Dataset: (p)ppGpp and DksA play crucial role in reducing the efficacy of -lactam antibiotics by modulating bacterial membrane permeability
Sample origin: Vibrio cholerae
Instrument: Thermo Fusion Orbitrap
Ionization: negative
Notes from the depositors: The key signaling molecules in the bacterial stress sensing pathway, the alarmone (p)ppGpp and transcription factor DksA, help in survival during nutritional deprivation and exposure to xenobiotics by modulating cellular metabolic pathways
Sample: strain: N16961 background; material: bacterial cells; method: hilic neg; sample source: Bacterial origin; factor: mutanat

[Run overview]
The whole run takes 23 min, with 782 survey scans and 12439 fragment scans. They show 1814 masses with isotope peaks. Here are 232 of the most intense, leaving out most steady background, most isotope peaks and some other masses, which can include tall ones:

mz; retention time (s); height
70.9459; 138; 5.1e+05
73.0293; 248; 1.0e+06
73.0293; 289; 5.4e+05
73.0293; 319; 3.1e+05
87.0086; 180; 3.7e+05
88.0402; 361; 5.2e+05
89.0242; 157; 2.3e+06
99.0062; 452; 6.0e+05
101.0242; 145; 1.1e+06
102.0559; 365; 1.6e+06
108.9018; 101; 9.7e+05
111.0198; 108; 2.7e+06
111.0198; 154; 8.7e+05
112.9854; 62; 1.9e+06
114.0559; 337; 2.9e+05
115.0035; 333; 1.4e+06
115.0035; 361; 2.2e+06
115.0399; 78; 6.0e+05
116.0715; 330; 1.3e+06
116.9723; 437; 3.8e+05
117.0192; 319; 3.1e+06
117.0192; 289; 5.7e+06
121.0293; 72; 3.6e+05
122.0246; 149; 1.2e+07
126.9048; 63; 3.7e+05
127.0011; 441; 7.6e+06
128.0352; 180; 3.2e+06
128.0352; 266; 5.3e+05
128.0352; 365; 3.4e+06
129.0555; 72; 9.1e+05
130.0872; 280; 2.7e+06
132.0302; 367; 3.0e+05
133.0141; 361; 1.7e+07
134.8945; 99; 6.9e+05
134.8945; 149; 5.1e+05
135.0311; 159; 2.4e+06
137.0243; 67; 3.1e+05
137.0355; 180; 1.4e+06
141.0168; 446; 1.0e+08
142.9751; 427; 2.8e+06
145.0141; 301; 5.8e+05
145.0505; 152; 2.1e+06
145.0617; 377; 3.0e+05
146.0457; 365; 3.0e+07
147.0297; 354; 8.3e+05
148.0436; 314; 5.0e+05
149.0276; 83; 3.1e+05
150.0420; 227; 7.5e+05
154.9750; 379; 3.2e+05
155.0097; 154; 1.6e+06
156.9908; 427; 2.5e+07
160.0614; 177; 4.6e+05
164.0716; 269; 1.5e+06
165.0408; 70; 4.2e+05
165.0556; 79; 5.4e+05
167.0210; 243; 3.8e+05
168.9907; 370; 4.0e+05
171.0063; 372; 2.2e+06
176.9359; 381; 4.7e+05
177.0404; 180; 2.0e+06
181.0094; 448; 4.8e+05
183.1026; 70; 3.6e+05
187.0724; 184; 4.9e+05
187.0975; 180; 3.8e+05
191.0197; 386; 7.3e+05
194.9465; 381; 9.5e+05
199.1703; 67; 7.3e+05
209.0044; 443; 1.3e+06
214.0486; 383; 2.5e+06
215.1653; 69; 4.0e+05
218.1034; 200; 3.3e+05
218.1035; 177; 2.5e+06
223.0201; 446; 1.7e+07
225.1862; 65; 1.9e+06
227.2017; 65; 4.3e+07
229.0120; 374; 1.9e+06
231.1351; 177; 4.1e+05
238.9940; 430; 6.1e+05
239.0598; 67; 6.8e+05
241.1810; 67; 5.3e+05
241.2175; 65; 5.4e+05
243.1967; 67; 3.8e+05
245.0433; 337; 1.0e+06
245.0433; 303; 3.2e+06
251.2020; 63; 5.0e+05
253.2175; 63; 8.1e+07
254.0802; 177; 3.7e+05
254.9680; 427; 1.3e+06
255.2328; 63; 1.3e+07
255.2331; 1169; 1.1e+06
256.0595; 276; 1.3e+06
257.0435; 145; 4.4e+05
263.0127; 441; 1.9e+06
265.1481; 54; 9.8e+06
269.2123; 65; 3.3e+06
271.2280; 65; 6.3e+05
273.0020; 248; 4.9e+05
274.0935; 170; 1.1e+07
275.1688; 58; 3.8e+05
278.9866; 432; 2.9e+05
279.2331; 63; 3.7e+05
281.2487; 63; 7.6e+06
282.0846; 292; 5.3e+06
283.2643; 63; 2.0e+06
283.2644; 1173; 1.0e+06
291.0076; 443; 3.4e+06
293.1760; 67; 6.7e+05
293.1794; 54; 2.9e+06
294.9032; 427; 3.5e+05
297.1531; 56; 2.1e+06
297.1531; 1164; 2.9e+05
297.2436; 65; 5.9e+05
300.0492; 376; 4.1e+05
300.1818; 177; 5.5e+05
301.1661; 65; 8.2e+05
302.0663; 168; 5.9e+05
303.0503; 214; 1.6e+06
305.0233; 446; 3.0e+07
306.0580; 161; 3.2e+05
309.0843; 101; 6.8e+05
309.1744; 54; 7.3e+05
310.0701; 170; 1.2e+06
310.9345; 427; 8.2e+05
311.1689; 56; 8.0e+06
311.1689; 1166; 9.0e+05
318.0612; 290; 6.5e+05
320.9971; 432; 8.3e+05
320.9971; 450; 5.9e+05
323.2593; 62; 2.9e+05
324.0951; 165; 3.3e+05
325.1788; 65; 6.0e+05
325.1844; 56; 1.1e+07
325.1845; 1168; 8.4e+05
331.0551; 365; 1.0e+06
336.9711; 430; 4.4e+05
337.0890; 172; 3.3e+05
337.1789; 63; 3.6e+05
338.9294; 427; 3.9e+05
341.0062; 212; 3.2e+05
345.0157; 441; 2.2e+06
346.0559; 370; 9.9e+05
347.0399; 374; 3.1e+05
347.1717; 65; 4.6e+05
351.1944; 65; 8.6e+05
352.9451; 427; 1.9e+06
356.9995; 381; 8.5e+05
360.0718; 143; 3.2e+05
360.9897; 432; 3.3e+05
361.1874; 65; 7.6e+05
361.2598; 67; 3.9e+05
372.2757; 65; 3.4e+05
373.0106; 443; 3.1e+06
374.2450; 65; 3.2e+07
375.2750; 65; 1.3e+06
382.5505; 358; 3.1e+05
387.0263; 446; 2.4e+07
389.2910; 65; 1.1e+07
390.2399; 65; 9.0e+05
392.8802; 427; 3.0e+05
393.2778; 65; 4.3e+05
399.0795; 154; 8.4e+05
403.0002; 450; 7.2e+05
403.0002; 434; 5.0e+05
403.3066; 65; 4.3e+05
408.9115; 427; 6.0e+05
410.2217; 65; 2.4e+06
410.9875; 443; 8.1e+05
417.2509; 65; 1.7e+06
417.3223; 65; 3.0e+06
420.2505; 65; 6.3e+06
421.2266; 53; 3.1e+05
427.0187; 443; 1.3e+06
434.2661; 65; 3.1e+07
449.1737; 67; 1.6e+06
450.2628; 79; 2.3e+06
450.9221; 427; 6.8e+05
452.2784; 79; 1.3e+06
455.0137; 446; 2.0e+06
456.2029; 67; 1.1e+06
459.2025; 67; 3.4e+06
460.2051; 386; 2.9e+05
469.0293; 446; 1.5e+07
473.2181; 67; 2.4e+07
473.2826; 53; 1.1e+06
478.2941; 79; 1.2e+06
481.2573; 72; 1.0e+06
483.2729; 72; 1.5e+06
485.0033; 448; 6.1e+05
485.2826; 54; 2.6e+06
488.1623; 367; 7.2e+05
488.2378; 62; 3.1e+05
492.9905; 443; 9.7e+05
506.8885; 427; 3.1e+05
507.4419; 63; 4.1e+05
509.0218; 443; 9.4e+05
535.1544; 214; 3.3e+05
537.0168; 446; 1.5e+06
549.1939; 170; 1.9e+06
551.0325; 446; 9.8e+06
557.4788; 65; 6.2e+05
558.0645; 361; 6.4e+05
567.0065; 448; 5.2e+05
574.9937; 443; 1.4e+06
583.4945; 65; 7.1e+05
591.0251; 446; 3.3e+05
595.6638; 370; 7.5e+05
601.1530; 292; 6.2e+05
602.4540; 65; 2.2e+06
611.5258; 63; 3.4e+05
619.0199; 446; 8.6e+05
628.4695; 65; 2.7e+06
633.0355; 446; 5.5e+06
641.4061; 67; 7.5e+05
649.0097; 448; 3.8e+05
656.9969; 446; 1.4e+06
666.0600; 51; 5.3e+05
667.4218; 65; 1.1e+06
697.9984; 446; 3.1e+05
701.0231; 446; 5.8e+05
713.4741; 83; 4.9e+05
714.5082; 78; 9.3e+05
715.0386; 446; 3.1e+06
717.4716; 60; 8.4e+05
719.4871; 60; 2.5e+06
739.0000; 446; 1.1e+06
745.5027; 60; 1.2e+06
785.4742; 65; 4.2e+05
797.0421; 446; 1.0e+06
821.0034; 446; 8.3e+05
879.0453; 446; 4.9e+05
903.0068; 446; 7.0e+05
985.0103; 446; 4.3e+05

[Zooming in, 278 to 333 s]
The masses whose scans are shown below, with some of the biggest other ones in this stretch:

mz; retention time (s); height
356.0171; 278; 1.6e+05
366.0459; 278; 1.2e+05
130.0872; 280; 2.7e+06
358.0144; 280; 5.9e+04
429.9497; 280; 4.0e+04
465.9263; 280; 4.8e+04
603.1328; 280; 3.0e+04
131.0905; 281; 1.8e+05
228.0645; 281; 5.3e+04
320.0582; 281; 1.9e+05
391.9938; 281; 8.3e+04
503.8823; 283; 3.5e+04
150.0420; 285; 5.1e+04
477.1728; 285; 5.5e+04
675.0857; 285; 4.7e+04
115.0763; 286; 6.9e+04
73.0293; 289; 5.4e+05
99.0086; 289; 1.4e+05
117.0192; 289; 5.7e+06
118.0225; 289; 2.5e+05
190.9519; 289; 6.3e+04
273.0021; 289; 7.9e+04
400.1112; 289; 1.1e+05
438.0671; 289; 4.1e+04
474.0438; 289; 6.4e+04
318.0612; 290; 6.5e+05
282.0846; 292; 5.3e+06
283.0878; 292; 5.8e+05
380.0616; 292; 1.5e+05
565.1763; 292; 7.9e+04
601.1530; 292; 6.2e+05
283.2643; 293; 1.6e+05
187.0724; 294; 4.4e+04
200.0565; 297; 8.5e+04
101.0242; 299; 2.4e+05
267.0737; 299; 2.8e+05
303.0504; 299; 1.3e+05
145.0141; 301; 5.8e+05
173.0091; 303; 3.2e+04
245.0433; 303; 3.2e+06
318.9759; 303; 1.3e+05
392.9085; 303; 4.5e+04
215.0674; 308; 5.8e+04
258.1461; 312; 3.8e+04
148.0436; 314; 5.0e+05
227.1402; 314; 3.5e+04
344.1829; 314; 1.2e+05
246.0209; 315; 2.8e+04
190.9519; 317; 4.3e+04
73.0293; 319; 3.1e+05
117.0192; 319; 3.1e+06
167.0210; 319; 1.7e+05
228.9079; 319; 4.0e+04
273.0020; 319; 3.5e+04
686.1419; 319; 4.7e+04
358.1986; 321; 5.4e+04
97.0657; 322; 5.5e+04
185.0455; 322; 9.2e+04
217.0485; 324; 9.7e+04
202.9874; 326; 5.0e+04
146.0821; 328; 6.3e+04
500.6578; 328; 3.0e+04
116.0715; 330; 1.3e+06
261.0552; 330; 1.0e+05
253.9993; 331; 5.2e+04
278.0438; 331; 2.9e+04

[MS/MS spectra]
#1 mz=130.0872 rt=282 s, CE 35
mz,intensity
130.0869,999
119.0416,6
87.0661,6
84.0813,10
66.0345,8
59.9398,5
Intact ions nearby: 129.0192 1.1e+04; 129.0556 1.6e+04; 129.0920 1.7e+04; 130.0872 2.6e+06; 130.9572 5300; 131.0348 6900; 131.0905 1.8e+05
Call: The ion is C6H12NO2-. Class: Carboxylic acids and derivatives.
Fragment ions: m/z 130.0869 C6H12NO2- precursor; m/z 84.0813 C5H10N- (CH2O2 lost); m/z 66.0345 C4H4N-

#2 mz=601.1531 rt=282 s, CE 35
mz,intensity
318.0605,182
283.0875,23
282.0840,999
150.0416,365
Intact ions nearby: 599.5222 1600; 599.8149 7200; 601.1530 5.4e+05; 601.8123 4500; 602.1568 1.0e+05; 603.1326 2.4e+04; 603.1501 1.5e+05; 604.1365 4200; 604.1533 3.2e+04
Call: The ion is C20H26ClN10O10-. This ion alone may not settle the call.
Fragment ions: m/z 150.0416 C5H4N5O-

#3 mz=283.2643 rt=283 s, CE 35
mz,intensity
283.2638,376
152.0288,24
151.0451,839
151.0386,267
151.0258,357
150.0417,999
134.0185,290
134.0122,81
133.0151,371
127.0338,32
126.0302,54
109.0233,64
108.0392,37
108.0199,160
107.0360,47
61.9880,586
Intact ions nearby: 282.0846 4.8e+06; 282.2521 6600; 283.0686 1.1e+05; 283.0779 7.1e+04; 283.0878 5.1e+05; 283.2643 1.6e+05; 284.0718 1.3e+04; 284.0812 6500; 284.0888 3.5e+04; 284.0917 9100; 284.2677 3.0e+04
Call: Tentative composition C18H35O2-. Much of the strong signal is not assigned to this ion. The spectrum may be mixed.

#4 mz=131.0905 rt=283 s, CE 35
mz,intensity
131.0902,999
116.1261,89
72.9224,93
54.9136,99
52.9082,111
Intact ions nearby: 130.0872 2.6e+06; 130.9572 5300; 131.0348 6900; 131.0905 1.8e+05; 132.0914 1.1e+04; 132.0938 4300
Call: The ion is C6H12NO2-. The selected precursor is its M+1 isotope peak.

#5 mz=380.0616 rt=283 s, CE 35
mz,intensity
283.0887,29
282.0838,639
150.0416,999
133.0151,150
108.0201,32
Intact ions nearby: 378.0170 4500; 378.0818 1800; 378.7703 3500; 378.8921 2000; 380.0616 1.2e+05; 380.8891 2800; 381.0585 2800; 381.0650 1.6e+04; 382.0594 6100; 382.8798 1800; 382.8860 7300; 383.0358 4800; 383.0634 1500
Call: C10H15N5O9P- fits the precursor's mass; [M-H]- of C10H16N5O9P. Structure not assigned.
Fragment ions: m/z 282.0838 C10H12N5O5- (H3PO4 lost); m/z 150.0416 C5H4N5O-

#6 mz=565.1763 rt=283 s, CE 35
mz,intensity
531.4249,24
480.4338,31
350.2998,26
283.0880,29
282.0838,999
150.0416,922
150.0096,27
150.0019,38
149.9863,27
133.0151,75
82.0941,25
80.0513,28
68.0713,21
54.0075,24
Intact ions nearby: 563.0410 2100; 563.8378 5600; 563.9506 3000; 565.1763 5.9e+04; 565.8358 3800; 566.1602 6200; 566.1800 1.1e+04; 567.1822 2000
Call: The ion is C20H25N10O10-.
Fragment ions: m/z 150.0416 C5H4N5O-

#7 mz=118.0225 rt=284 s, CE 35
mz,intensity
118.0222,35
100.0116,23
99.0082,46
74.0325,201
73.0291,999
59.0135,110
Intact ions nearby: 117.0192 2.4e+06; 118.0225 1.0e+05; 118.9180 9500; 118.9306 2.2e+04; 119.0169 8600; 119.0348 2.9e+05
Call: [M-H]- of C4H6O4, probably Succinic acid, O=C(O)CCC(=O)O. The selected precursor is its M+1 isotope peak.

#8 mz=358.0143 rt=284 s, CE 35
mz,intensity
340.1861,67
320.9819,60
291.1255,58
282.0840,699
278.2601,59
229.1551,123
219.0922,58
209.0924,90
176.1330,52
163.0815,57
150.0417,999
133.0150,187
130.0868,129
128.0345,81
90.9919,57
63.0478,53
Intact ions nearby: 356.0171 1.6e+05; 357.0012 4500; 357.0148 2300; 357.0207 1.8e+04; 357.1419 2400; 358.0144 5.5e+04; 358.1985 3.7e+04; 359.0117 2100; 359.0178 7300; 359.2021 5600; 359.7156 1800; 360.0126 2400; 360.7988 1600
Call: No confident formula. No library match.

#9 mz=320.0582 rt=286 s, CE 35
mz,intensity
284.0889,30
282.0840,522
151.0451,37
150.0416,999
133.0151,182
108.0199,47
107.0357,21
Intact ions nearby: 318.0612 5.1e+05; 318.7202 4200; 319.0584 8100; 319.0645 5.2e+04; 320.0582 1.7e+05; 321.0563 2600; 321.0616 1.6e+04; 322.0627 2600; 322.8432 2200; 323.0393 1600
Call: [M+Cl]- of C10H13N5O5, probably Guanosine, Nc1nc2c(ncn2C2OC(CO)C(O)C2O)c(=O)[nH]1. The selected precursor is its M+2 isotope peak.

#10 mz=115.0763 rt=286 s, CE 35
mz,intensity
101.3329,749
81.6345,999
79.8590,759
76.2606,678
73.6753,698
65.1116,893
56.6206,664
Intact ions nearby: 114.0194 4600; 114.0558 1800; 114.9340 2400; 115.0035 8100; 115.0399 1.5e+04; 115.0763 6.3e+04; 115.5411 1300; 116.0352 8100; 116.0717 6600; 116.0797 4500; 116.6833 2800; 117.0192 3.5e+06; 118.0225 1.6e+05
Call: The ion is C6H11O2-. This scan alone may not settle the call. Much of the strong signal is not assigned to this ion.

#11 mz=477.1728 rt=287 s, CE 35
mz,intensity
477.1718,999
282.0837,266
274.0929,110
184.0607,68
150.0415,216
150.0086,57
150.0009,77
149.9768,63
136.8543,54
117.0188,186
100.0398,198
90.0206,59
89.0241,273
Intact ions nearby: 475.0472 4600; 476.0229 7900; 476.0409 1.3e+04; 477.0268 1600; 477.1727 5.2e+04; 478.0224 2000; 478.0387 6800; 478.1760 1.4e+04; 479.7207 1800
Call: Tentatively (NAG)(anNAM)-None, CC(=O)NC1C(OC2C3COC(O3)C(NC(C)=O)C2OC(C)C(=O)O)OC(CO)C(O)C1O (C19H30N2O12, [M-H]-). This scan alone may not settle the call.
Fragment ions: m/z 477.1718 C19H29N2O12- precursor; m/z 282.0837 C12H14N2O6-•; m/z 274.0929 C11H16NO7-; m/z 184.0607 C8H10NO4-; m/z 117.0188 C4H5O4-; m/z 100.0398 C4H6NO2-; m/z 89.0241 C3H5O3-
Chance of each structure for C19H30N2O12 [M-H]-: 0.61 (NAG)(anNAM)-None, CC(=O)NC1C(OC2C3COC(O3)C(NC(C)=O)C2OC(C)C(=O)O)OC(CO)C(O)C1O; 0.39 none of these

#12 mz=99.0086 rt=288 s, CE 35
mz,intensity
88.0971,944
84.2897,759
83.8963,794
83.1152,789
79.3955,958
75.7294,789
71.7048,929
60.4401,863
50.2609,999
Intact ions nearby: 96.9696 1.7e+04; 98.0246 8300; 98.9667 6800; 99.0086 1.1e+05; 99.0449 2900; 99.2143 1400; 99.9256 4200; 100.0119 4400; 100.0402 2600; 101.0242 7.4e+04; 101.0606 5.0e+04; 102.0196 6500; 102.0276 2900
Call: The ion is C4H3O3-. This ion alone may not settle the call. Much of the strong signal is not assigned to this ion.

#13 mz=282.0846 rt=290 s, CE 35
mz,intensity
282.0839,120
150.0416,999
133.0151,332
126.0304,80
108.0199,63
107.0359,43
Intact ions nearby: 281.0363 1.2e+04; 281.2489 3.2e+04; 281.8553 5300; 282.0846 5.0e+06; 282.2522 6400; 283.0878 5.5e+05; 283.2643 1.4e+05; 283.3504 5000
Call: Neutral formula C10H13N5O5 ([M-H]-); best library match Guanosine, SMILES Nc1nc(=O)c2ncn(C3OC(CO)C(O)C3O)c2[nH]1.
Fragment ions: m/z 282.0839 C10H12N5O5- precursor; m/z 150.0416 C5H4N5O- from *n1cnc2c(=O)nc(N)[nH]c21; m/z 126.0304 C4H4N3O2- (C6H8N2O3 lost); m/z 108.0199 C4H2N3O- (C6H10N2O4 lost); m/z 107.0359 C4H3N4- (C6H9NO5 lost)

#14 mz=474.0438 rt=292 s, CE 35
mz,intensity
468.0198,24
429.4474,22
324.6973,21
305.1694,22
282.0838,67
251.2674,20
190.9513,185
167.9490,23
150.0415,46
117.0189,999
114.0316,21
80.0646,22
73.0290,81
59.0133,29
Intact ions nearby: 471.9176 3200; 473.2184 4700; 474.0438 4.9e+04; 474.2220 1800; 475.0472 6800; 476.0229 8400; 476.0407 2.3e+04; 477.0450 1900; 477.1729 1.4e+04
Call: No confident formula. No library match.

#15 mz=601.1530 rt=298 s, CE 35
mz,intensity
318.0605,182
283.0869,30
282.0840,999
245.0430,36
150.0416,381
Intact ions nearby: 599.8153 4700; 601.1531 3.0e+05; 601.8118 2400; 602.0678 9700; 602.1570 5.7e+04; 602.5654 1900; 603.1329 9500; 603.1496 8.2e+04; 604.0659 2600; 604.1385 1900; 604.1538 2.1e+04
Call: The ion is C20H26ClN10O10-. This ion alone may not settle the call.
Fragment ions: m/z 150.0416 C5H4N5O-

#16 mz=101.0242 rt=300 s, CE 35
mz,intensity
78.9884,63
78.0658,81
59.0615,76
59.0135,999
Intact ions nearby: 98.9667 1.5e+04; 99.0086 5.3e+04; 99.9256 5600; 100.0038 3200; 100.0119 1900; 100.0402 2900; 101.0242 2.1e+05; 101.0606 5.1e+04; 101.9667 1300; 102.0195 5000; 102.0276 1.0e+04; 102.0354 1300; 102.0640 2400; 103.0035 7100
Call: The ion is C4H5O3-.
Fragment ions: m/z 59.0135 C2H3O2- (C2H2O lost)

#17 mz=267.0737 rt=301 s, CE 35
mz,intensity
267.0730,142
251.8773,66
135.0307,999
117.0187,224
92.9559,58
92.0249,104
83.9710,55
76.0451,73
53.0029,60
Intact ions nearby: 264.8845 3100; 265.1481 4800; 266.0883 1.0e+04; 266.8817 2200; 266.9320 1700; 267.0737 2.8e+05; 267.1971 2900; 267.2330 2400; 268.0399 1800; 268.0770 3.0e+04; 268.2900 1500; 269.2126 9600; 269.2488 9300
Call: The ion is C10H11N4O5-. May be an in-source fragment.
Fragment ions: m/z 267.0730 C10H11N4O5- precursor; m/z 135.0307 C5H3N4O- (C5H8O4 lost); m/z 117.0187 C4H5O4- (C6H6N4O lost); m/z 92.0249 C4H2N3- (C6H9NO5 lost); m/z 53.0029 C3HO-

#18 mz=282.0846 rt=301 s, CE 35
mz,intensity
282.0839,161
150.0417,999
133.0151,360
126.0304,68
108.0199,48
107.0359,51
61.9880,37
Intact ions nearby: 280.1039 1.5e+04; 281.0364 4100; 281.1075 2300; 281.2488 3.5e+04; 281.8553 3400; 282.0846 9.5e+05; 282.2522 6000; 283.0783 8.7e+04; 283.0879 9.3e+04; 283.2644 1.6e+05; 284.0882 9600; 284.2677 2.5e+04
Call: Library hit: Guanosine; C10H13N5O5; [M-H]-; c12[nH]c(N)nc(=O)c1ncn2C1OC(CO)C(O)C1O.
Fragment ions: m/z 282.0839 C10H12N5O5- precursor; m/z 150.0417 C5H4N5O- from *n1cnc2c(=O)nc(N)[nH]c21; m/z 126.0304 C4H4N3O2- (C6H8N2O3 lost); m/z 108.0199 C4H2N3O- (C6H10N2O4 lost); m/z 107.0359 C4H3N4- (C6H9NO5 lost)

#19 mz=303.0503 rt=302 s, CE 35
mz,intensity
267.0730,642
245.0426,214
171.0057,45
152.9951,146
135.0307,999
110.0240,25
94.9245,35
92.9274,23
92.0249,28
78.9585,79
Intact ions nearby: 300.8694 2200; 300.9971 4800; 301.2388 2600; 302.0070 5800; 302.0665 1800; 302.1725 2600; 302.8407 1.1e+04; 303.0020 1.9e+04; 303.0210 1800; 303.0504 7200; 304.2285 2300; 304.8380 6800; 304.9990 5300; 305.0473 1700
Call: Ion C10H12ClN4O5-, likely [M+Cl]- of C10H12N4O5; structure open.
Fragment ions: m/z 267.0730 C10H11N4O5- (HCl lost); m/z 171.0057 C4H8ClO5- (C6H4N4 lost); m/z 152.9951 C4H6ClO4- (C6H6N4O lost); m/z 135.0307 C5H3N4O- (C5H9ClO4 lost); m/z 78.9585 CClO2-
Chance of each structure for C10H12N4O5 [M+Cl]-: 0.21 Inosine, O=c1nc[nH]c2c1ncn2C1OC(CO)C(O)C1O; 0.06 Allopurinol riboside, OCC1OC(n2ncc3c(O)ncnc32)C(O)C1O; 0.73 none of these

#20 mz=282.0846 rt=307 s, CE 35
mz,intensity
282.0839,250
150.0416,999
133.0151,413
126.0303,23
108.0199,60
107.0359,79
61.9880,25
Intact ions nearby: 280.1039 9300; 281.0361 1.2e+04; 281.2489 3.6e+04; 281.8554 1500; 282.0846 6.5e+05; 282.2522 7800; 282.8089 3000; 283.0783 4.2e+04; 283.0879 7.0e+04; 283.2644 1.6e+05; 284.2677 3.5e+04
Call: Neutral formula C10H13N5O5 ([M-H]-); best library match Guanosine, SMILES Nc1nc(=O)c2ncn(C3OC(CO)C(O)C3O)c2[nH]1.
Fragment ions: m/z 282.0839 C10H12N5O5- precursor; m/z 150.0416 C5H4N5O- from *n1cnc2c(=O)nc(N)[nH]c21; m/z 126.0303 C4H4N3O2- (C6H8N2O3 lost); m/z 108.0199 C4H2N3O- (C6H10N2O4 lost); m/z 107.0359 C4H3N4- (C6H9NO5 lost)

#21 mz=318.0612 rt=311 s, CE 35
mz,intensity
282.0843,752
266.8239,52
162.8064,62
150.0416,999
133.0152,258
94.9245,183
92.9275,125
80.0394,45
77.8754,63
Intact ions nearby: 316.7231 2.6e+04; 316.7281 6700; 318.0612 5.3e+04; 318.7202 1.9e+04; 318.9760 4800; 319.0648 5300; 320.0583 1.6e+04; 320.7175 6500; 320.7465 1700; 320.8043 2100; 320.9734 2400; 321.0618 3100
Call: This mass peaks at the same time as that of scan 13, and together they fit one molecule, C10H13N5O5, as [M-H]- there and [M+Cl]- here. [M+Cl]- of C10H13N5O5, probably Guanosine, Nc1nc2c(ncn2C2OC(CO)C(O)C2O)c(=O)[nH]1.
Fragment ions: m/z 150.0416 C5H4N5O- from *n1cnc2c(=O)[nH]c(N)nc21
Chance of each structure for C10H13N5O5 [M+Cl]-: 0.85 Guanosine, Nc1nc2c(ncn2C2OC(CO)C(O)C2O)c(=O)[nH]1; 0.15 none of these

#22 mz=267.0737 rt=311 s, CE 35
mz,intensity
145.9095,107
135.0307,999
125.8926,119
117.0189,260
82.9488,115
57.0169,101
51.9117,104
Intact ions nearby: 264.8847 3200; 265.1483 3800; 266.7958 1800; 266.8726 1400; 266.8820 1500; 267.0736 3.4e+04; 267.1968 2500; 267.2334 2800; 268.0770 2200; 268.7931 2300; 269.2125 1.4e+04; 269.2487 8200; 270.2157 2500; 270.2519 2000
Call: Elutes with scan 19, and the two masses fit one molecule, C10H12N4O5, as [M+Cl]- there and [M-H]- here. That would make the ion C10H11N4O5-.
Fragment ions: m/z 135.0307 C5H3N4O- (C5H8O4 lost); m/z 117.0189 C4H5O4- (C6H6N4O lost)
Chance of each structure for C10H12N4O5 [M-H]-: 0.45 Inosine, O=c1nc[nH]c2c1ncn2C1OC(CO)C(O)C1O; 0.08 Allopurinol riboside, OCC1OC(n2ncc3c(O)ncnc32)C(O)C1O; 0.47 none of these

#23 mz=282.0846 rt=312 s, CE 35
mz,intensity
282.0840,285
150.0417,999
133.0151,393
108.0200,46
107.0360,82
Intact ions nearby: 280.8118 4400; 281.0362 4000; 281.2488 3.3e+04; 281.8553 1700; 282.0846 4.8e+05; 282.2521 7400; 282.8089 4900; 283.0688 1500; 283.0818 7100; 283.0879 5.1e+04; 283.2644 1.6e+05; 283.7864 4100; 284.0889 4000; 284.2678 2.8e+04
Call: Level 2: Guanosine | C10H13N5O5 | [M-H]- | n1cn(C2OC(CO)C(O)C2O)c2[nH]c(N)nc(=O)c12.
Fragment ions: m/z 282.0840 C10H12N5O5- precursor; m/z 150.0417 C5H4N5O- from *n1cnc2c(=O)nc(N)[nH]c21; m/z 108.0200 C4H2N3O- (C6H10N2O4 lost); m/z 107.0360 C4H3N4- (C6H9NO5 lost)

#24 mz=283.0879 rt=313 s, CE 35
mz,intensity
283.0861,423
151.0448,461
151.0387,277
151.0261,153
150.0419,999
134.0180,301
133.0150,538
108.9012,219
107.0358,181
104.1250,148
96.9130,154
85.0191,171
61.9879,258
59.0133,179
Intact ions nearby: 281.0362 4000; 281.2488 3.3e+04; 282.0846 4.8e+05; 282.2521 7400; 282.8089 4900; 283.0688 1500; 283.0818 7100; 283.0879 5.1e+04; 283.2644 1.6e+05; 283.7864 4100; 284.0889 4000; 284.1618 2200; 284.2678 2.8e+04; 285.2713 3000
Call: The ion is C10H12N5O5-. The selected precursor is its M+1 isotope peak. The spectrum may be mixed.

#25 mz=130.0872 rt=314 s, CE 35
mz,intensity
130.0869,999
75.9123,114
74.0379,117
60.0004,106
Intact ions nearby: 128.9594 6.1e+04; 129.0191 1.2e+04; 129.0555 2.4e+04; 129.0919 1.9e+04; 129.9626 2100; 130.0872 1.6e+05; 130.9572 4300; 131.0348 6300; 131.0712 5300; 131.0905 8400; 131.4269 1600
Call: Tentative composition C6H12NO2-.

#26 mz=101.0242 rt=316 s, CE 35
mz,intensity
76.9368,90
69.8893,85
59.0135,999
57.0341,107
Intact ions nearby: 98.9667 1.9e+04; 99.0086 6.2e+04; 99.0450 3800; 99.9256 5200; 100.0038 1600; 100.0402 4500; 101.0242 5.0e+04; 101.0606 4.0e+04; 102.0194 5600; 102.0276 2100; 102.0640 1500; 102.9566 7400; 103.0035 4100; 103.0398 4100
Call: The ion is C4H5O3-.
Fragment ions: m/z 59.0135 C2H3O2- (C2H2O lost); m/z 57.0341 C3H5O- (CO2 lost)

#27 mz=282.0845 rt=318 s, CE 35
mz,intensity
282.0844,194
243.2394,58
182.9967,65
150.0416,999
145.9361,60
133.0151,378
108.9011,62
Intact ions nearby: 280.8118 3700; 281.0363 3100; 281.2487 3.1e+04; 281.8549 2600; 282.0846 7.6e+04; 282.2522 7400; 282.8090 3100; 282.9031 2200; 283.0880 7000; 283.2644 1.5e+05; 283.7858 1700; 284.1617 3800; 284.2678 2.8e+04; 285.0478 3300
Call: Ion C10H12N5O5-, likely [M-H]- of C10H13N5O5; structure open.
Fragment ions: m/z 282.0844 C10H12N5O5- precursor; m/z 150.0416 C5H4N5O- (C5H8O4 lost)
Chance of each structure for C10H13N5O5 [M-H]-: 0.13 Guanosine, Nc1nc2c(ncn2C2OC(CO)C(O)C2O)c(=O)[nH]1; 0.87 none of these

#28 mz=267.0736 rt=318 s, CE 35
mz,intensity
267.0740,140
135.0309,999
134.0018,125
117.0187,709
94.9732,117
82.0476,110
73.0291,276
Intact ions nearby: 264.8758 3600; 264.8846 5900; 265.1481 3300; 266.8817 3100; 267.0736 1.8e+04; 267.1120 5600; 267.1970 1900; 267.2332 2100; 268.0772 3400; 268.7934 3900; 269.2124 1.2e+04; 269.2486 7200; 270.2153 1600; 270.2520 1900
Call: This mass peaks at the same time as that of scan 19, and the two masses fit one molecule, C10H12N4O5, as [M+Cl]- there and [M-H]- here. The ion is then C10H11N4O5-.
Fragment ions: m/z 267.0740 C10H11N4O5- precursor; m/z 135.0309 C5H3N4O- (C5H8O4 lost); m/z 117.0187 C4H5O4- (C6H6N4O lost); m/z 73.0291 C3H5O2- (C7H6N4O3 lost)

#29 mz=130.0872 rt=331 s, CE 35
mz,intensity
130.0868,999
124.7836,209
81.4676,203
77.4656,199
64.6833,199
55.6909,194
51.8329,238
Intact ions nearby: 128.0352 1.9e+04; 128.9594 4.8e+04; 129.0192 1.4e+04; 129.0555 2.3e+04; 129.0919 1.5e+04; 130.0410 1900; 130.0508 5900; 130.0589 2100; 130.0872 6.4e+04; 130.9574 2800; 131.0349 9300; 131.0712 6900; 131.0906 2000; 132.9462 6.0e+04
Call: Tentative composition C6H12NO2-. This scan alone may not settle the call. Much of the strong signal is not assigned to this ion.

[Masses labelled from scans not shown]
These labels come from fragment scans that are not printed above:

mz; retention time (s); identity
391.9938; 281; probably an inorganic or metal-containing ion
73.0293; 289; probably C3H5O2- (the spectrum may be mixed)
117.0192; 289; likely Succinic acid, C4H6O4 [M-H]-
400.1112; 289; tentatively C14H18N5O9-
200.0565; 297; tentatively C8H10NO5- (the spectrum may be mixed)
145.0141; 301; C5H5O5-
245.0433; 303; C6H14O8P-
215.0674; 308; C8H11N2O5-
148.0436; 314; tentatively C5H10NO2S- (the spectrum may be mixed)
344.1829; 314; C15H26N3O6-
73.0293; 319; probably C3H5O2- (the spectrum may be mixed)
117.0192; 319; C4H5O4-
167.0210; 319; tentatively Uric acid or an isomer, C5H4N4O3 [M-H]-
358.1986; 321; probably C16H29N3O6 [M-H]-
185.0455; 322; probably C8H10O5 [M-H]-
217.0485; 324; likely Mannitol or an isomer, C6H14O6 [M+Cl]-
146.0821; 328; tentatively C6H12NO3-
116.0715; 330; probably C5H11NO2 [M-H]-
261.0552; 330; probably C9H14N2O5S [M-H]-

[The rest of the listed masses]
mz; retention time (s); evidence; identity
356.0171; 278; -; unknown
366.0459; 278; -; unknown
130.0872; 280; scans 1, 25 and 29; C6H12NO2-
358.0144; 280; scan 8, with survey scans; probably an isotope peak of 356.0171
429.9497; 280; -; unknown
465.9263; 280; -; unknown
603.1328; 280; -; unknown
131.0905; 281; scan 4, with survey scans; probably an isotope peak of 130.0872
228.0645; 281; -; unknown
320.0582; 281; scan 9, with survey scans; probably an isotope peak of 318.0612
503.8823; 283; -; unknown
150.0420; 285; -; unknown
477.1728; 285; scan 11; tentatively (NAG)(anNAM)-None, C19H30N2O12 [M-H]-
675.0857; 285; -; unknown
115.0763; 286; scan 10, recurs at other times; probably C6H11O2- (the spectrum may be mixed) (perhaps background, or a peak's tail)
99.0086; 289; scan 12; probably C4H3O3- (the spectrum may be mixed)
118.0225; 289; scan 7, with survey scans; probably an isotope peak of 117.0192
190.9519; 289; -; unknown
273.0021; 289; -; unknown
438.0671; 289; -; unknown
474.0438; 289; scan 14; unknown
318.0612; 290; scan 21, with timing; probably [M+Cl]- of the molecule that gives 282.0846 (putatively Guanosine)
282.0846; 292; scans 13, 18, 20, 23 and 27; putatively Guanosine, C10H13N5O5 [M-H]-
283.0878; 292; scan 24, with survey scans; probably an isotope peak of 282.0846
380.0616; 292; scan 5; probably C10H16N5O9P [M-H]-
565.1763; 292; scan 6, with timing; probably [2M-H]- of the molecule that gives 282.0846 (putatively Guanosine)
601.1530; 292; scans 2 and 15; probably C20H26ClN10O10-
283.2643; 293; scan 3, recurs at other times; tentatively C18H35O2- (the spectrum may be mixed) (perhaps background, or a peak's tail)
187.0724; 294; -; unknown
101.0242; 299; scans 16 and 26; C4H5O3-
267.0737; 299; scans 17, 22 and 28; probably C10H12N4O5 [M-H]-
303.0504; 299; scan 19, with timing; probably [M+Cl]- of the molecule that gives 267.0737 (C10H12N4O5)
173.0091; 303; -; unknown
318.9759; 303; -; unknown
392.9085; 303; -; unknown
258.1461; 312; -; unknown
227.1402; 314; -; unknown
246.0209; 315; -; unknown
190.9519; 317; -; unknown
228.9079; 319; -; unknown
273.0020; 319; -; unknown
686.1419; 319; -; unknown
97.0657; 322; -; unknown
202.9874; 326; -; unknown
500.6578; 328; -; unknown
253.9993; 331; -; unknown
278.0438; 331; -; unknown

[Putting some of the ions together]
- At 292 s, 3 masses probably come from one molecule, putatively Guanosine (C10H13N5O5): 282.0846 [M-H]-, 318.0612 [M+Cl]- and 565.1763 [2M-H]-.
- At 299 s, 2 masses probably come from one molecule, C10H12N4O5: 267.0737 [M-H]- and 303.0504 [M+Cl]-.